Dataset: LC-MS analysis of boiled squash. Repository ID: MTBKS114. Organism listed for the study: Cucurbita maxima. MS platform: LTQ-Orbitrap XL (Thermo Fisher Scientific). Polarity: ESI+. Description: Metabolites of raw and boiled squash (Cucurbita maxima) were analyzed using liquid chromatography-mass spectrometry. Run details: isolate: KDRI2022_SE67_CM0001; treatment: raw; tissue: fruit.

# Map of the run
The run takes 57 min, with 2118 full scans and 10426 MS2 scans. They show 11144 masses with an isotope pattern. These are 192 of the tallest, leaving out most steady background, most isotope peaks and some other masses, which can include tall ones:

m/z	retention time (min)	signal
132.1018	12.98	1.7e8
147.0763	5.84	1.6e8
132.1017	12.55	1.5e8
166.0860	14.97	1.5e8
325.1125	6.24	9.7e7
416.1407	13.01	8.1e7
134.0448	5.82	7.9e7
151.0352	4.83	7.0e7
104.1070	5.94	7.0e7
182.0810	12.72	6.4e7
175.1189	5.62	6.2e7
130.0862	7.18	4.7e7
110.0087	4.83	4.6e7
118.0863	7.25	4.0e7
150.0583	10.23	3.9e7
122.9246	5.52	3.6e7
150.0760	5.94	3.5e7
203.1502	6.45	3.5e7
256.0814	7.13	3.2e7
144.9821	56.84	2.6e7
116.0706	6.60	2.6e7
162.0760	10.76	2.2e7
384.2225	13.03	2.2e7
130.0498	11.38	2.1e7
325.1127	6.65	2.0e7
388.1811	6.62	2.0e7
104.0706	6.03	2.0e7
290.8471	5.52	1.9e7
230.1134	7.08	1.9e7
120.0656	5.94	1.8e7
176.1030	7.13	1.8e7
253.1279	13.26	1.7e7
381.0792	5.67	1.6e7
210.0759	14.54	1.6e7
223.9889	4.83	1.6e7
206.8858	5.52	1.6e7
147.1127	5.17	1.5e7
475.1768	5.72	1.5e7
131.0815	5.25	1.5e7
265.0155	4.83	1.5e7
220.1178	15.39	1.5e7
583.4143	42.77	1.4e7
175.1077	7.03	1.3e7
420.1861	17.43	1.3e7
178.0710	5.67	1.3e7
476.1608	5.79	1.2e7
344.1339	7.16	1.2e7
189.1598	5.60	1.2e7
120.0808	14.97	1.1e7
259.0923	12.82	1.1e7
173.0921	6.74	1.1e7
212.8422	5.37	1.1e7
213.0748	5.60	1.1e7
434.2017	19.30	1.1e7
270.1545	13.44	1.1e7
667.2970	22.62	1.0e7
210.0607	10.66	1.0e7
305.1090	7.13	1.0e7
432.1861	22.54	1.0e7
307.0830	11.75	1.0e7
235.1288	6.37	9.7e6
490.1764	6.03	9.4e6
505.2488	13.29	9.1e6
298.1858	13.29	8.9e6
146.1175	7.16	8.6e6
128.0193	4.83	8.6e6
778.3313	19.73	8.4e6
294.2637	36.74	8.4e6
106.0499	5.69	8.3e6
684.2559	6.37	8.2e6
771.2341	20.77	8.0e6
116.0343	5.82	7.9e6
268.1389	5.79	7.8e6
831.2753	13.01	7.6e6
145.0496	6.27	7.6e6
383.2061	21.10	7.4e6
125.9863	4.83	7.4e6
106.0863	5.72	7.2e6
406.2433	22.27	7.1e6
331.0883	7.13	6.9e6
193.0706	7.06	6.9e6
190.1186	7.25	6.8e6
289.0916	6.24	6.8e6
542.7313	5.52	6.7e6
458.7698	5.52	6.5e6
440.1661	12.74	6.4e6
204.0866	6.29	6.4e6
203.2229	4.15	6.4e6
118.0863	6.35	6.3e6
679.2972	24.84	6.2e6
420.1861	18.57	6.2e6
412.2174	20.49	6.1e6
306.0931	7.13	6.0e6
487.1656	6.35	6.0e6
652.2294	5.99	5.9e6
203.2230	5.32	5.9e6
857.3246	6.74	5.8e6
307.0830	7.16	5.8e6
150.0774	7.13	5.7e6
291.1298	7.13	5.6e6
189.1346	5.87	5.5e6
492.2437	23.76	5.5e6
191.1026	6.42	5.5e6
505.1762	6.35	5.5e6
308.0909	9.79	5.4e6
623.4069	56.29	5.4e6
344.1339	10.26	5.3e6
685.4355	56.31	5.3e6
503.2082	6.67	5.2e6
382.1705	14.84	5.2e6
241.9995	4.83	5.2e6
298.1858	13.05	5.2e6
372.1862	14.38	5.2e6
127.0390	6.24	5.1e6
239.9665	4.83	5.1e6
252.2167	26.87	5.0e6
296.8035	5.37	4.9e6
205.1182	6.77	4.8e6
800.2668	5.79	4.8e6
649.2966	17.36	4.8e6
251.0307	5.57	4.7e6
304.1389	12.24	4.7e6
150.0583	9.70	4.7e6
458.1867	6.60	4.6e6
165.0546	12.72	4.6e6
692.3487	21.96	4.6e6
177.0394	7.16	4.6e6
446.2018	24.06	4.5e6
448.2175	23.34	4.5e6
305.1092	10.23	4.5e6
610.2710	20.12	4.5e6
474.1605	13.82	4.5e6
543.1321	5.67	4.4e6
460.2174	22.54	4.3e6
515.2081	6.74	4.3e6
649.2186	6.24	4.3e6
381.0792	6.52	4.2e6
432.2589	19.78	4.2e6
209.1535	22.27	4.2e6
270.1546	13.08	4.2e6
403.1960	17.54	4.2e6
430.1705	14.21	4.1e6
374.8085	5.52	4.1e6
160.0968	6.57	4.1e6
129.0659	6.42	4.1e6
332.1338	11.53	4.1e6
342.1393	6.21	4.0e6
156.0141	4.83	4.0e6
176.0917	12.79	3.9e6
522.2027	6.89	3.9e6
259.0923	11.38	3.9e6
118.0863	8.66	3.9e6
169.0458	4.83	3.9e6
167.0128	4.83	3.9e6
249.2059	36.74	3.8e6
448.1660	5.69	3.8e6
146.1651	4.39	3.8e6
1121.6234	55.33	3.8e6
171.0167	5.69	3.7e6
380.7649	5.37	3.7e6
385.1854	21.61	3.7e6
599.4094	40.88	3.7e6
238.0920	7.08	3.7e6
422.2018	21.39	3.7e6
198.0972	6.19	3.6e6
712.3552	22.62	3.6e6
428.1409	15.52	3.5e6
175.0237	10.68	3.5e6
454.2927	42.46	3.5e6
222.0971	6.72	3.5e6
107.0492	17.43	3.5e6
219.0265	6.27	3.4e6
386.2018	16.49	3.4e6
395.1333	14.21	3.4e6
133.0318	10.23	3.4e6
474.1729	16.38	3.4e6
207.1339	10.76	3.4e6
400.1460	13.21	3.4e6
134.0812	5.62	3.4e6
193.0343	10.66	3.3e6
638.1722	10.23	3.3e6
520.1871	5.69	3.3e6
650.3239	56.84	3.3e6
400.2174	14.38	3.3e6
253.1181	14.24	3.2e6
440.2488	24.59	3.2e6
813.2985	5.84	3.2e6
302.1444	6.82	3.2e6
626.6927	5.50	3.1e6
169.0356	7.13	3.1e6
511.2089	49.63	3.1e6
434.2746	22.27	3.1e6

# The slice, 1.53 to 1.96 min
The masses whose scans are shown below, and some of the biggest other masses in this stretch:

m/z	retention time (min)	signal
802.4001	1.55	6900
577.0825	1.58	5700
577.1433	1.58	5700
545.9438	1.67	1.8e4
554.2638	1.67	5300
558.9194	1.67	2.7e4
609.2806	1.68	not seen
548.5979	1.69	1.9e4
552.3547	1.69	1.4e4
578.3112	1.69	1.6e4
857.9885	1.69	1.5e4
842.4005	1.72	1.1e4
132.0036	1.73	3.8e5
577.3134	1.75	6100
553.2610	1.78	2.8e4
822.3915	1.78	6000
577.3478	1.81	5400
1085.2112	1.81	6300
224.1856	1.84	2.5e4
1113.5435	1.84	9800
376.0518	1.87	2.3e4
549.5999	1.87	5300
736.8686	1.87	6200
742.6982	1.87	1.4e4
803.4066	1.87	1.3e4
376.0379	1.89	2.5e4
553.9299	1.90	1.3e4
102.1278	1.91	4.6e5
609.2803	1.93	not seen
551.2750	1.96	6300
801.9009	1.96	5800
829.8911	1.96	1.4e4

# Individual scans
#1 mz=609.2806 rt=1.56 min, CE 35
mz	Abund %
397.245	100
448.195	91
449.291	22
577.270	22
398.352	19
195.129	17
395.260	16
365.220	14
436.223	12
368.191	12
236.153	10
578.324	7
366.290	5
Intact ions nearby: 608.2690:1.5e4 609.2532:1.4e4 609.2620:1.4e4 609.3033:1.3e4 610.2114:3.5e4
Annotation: Tentative composition C33H41N2O9+. Confidence 0.52.
Fragment ions:
  395.260 C26H35O3+
  368.191 C15H30NO9+

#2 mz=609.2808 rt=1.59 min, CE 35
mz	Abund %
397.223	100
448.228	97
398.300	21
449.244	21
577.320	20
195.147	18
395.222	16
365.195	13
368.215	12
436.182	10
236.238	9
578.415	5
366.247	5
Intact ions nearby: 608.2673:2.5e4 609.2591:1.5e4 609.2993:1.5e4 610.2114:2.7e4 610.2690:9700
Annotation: Tentative composition C33H41N2O9+. This scan alone may not settle the call. Confidence 0.82.
Fragment ions:
  448.228 C31H30NO2+
  397.223 C21H33O7+
  395.222 C25H31O4+
  236.238 C16H30N+
  195.147 C11H19N2O+
Chance of each structure for C33H40N2O9 [M+H]+:
  Reserpine, COC(=O)C1C2CC3c4[nH]c5cc(OC)ccc5c4CCN3CC2CC(OC(=O)c2cc(OC)c(OC)c(OC)c2)C1OC, p=0.23
  Methoserpidine, COC(=O)C1C2CC3c4[nH]c5ccc(OC)cc5c4CCN3CC2CC(OC(=O)c2cc(OC)c(OC)c(OC)c2)C1OC, p=0.16
  COC(=O)C1C2CC3c4[nH]c5cc(CO)ccc5c4CCN3CC2CC(OC(=O)c2cc(OC)c(OC)c(OC)c2)C1OC, p=0.04
  COC(=O)C1C2CC3C4N=c5cc(OC)ccc5=C4CCN3CC2CC(OC(=O)c2cc(OC)c(OC)c(OC)c2)C1OC, p=0.03
  none of these, p=0.54

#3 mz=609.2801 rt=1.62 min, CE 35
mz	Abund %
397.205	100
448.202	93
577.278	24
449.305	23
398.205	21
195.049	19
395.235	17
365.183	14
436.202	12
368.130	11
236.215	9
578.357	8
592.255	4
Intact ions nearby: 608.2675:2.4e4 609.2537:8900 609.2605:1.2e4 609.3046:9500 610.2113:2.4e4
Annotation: [M+H]+ of C33H40N2O9; best candidate, uncertain: Reserpine, COC(=O)C1C2CC3c4[nH]c5cc(OC)ccc5c4CCN3CC2CC(OC(=O)c2cc(OC)c(OC)c(OC)c2)C1OC. Confidence 0.56.
Fragment ions:
  592.255 C33H38NO9+ (NH3 lost)
  449.305 C30H41O3+ (C3N2O6 lost)
  195.049 C6H11O7+
Chance of each structure for C33H40N2O9 [M+H]+:
  Reserpine, COC(=O)C1C2CC3c4[nH]c5cc(OC)ccc5c4CCN3CC2CC(OC(=O)c2cc(OC)c(OC)c(OC)c2)C1OC, p=0.56
  Methoserpidine, COC(=O)C1C2CC3c4[nH]c5ccc(OC)cc5c4CCN3CC2CC(OC(=O)c2cc(OC)c(OC)c(OC)c2)C1OC, p=0.21
  COC(=O)C1C2CC3c4[nH]c5cc(CO)ccc5c4CCN3CC2CC(OC(=O)c2cc(OC)c(OC)c(OC)c2)C1OC, p=0.04
  none of these, p=0.19

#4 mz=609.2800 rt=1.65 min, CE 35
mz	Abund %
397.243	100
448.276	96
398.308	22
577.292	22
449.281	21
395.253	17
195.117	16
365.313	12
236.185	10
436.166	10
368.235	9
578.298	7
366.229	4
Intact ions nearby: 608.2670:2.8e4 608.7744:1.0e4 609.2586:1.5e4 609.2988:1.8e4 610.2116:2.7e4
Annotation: Ion formula C33H41N2O9+; adduct and structure open. This scan alone may not settle the call.

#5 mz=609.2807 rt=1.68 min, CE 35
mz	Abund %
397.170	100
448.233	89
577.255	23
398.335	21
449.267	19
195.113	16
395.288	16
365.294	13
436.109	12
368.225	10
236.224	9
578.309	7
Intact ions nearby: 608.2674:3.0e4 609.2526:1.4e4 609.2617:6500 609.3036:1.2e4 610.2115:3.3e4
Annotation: [M+H]+ of C33H40N2O9; best candidate, uncertain: Reserpine, COC(=O)C1C2CC3c4[nH]c5cc(OC)ccc5c4CCN3CC2CC(OC(=O)c2cc(OC)c(OC)c(OC)c2)C1OC. This scan alone may not settle the call. Confidence 0.52.
Fragment ions:
  577.255 C32H37N2O8+ (CH4O lost)
  448.233 C24H34NO7+ (C9H7NO2 lost)
  365.294 C25H37N2+
  195.113 C10H15N2O2+
Chance of each structure for C33H40N2O9 [M+H]+:
  Reserpine, COC(=O)C1C2CC3c4[nH]c5cc(OC)ccc5c4CCN3CC2CC(OC(=O)c2cc(OC)c(OC)c(OC)c2)C1OC, p=0.52
  Methoserpidine, COC(=O)C1C2CC3c4[nH]c5ccc(OC)cc5c4CCN3CC2CC(OC(=O)c2cc(OC)c(OC)c(OC)c2)C1OC, p=0.18
  COC(=O)C1=C(OC)C(OC(=O)c2cc(OC)c(OC)c(OC)c2)CC2CN3CCC4c5ccc(OC)cc5NC4C3CC12, p=0.03
  none of these, p=0.27

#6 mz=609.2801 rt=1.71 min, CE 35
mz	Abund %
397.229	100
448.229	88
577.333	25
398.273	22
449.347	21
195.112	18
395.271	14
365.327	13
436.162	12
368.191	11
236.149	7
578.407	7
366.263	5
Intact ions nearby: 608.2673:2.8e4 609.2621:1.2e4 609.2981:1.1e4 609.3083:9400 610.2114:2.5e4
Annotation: [M+H]+ of C33H40N2O9; best candidate, uncertain: Reserpine, COC(=O)C1C2CC3c4[nH]c5cc(OC)ccc5c4CCN3CC2CC(OC(=O)c2cc(OC)c(OC)c(OC)c2)C1OC. This scan alone may not settle the call. Confidence 0.50.
Fragment ions:
  436.162 C21H26NO9+ (C12H15N lost)
  397.229 C27H29N2O+
  368.191 C15H30NO9+
  236.149 C10H22NO5+
  195.112 C10H15N2O2+
Chance of each structure for C33H40N2O9 [M+H]+:
  Reserpine, COC(=O)C1C2CC3c4[nH]c5cc(OC)ccc5c4CCN3CC2CC(OC(=O)c2cc(OC)c(OC)c(OC)c2)C1OC, p=0.50
  Methoserpidine, COC(=O)C1C2CC3c4[nH]c5ccc(OC)cc5c4CCN3CC2CC(OC(=O)c2cc(OC)c(OC)c(OC)c2)C1OC, p=0.16
  COC(=O)C1=C(OC)C(OC(=O)c2cc(OC)c(OC)c(OC)c2)CC2CN3CCC4c5ccc(OC)cc5NC4C3CC12, p=0.03
  none of these, p=0.31

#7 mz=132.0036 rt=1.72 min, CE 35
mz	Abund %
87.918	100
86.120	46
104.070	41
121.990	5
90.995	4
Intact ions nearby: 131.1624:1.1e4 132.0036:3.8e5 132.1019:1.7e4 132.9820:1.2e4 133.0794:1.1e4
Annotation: Reads as inorganic or metal-containing ion. This scan alone may not settle the call. Confidence 0.78.

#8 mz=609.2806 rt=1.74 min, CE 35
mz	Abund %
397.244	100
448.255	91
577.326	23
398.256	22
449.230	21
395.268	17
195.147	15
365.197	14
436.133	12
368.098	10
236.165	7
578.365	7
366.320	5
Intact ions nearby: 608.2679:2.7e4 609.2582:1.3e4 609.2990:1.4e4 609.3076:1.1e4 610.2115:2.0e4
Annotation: Tentative composition C33H41N2O9+. This scan alone may not settle the call.

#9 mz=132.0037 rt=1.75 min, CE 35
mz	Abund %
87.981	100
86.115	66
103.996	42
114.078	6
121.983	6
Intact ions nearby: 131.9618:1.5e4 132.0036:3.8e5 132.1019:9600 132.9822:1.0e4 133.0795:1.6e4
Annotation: Reads as inorganic or metal-containing ion. This scan alone may not settle the call. Confidence 0.78.

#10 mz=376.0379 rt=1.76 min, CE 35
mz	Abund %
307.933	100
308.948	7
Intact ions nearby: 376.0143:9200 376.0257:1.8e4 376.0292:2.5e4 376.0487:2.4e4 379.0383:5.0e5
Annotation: Tentative composition C15H17Cl3N3O2+. This scan alone may not settle the call. Much of the strong signal is not assigned to this ion.

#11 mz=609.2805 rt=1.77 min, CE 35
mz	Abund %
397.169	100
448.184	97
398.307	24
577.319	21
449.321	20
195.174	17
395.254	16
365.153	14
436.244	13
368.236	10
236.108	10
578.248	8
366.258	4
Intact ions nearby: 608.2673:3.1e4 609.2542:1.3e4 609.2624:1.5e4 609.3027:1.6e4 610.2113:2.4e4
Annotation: [M+H]+ of C33H40N2O9; best candidate, uncertain: Reserpine, COC(=O)C1C2CC3c4[nH]c5cc(OC)ccc5c4CCN3CC2CC(OC(=O)c2cc(OC)c(OC)c(OC)c2)C1OC. This scan alone may not settle the call. Confidence 0.51.
Fragment ions:
  395.254 C21H35N2O5+
  368.236 C27H30N+
  365.153 C14H25N2O9+
  236.108 C16H14NO+
  195.174 C13H23O+
Chance of each structure for C33H40N2O9 [M+H]+:
  Reserpine, COC(=O)C1C2CC3c4[nH]c5cc(OC)ccc5c4CCN3CC2CC(OC(=O)c2cc(OC)c(OC)c(OC)c2)C1OC, p=0.51
  Methoserpidine, COC(=O)C1C2CC3c4[nH]c5ccc(OC)cc5c4CCN3CC2CC(OC(=O)c2cc(OC)c(OC)c(OC)c2)C1OC, p=0.17
  COC(=O)C1=C(OC)C(OC(=O)c2cc(OC)c(OC)c(OC)c2)CC2CN3CCC4c5ccc(OC)cc5NC4C3CC12, p=0.03
  none of these, p=0.29

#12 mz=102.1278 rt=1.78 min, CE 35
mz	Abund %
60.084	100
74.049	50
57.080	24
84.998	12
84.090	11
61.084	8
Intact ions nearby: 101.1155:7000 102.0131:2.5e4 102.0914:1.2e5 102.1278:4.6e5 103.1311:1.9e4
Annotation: Tentative composition C6H16N+. This scan alone may not settle the call. Much of the strong signal is not assigned to this ion.

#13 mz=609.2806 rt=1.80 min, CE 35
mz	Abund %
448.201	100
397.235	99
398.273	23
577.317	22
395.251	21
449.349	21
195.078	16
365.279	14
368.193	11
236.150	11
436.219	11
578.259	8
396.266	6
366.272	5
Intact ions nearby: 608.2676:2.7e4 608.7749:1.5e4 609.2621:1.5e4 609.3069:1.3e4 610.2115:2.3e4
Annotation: [M+H]+ of C33H40N2O9; best candidate, uncertain: Reserpine, COC(=O)C1C2CC3c4[nH]c5cc(OC)ccc5c4CCN3CC2CC(OC(=O)c2cc(OC)c(OC)c(OC)c2)C1OC. This scan alone may not settle the call. Confidence 0.52.
Fragment ions:
  368.193 C15H30NO9+
  236.150 C10H22NO5+
  195.078 C9H11N2O3+
Chance of each structure for C33H40N2O9 [M+H]+:
  Reserpine, COC(=O)C1C2CC3c4[nH]c5cc(OC)ccc5c4CCN3CC2CC(OC(=O)c2cc(OC)c(OC)c(OC)c2)C1OC, p=0.52
  Methoserpidine, COC(=O)C1C2CC3c4[nH]c5ccc(OC)cc5c4CCN3CC2CC(OC(=O)c2cc(OC)c(OC)c(OC)c2)C1OC, p=0.17
  COC(=O)C1=C(OC)C(OC(=O)c2cc(OC)c(OC)c(OC)c2)CC2CN3CCC4c5ccc(OC)cc5NC4C3CC12, p=0.03
  none of these, p=0.28

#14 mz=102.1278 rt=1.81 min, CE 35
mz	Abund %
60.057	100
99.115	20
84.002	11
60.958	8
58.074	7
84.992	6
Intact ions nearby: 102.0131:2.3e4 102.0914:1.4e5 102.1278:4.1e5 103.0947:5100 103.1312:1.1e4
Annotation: Tentative composition C6H16N+. Much of the strong signal is not assigned to this ion.

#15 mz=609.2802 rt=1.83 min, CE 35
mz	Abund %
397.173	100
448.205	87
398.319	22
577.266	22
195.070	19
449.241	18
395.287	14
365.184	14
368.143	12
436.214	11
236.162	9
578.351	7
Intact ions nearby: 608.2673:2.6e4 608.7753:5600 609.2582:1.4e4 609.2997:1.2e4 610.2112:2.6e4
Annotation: [M+H]+ of C33H40N2O9; probably Reserpine, COC(=O)C1C2CC3c4[nH]c5cc(OC)ccc5c4CCN3CC2CC(OC(=O)c2cc(OC)c(OC)c(OC)c2)C1OC or a near isomer. This scan alone may not settle the call. Confidence 0.80.
Fragment ions:
  449.241 C27H33N2O4+ (C6H8O5 lost)
  436.214 C26H30NO5+ (C7H11NO4 lost)
Chance of each structure for C33H40N2O9 [M+H]+:
  Reserpine, COC(=O)C1C2CC3c4[nH]c5cc(OC)ccc5c4CCN3CC2CC(OC(=O)c2cc(OC)c(OC)c(OC)c2)C1OC, p=0.40
  Methoserpidine, COC(=O)C1C2CC3c4[nH]c5ccc(OC)cc5c4CCN3CC2CC(OC(=O)c2cc(OC)c(OC)c(OC)c2)C1OC, p=0.17
  none of these, p=0.43

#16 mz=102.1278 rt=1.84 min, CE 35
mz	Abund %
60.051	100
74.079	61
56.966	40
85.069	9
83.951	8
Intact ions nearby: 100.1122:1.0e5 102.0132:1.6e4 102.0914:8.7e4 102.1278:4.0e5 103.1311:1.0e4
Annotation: Tentative composition C6H16N+. Much of the strong signal is not assigned to this ion.

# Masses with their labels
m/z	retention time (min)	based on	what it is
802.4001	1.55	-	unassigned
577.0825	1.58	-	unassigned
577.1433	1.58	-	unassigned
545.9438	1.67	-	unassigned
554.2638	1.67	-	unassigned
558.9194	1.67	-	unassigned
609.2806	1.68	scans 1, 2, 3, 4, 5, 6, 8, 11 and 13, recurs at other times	tentatively Reserpine, C33H40N2O9 [M+H]+, often an added standard (not in the survey scan, so doubtful) (perhaps background, or a peak's tail)
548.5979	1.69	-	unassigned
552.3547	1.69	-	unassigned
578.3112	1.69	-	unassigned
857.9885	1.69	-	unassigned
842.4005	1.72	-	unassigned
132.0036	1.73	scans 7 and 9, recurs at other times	probably an inorganic or metal-containing ion (perhaps background, or a peak's tail)
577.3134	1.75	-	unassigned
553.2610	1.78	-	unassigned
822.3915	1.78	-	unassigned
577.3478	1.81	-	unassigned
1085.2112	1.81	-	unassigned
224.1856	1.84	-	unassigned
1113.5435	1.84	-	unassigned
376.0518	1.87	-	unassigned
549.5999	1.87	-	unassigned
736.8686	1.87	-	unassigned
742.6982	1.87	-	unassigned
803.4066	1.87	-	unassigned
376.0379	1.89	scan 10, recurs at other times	tentatively C15H17Cl3N3O2+ (the spectrum may be mixed) (perhaps background, or a peak's tail)
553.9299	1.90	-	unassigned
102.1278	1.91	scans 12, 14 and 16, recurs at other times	tentatively C6H16N+ (the spectrum may be mixed) (perhaps background, or a peak's tail)
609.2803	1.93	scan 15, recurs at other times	likely Reserpine or an isomer, C33H40N2O9 [M+H]+, often an added standard (not in the survey scan, so doubtful) (perhaps background, or a peak's tail)
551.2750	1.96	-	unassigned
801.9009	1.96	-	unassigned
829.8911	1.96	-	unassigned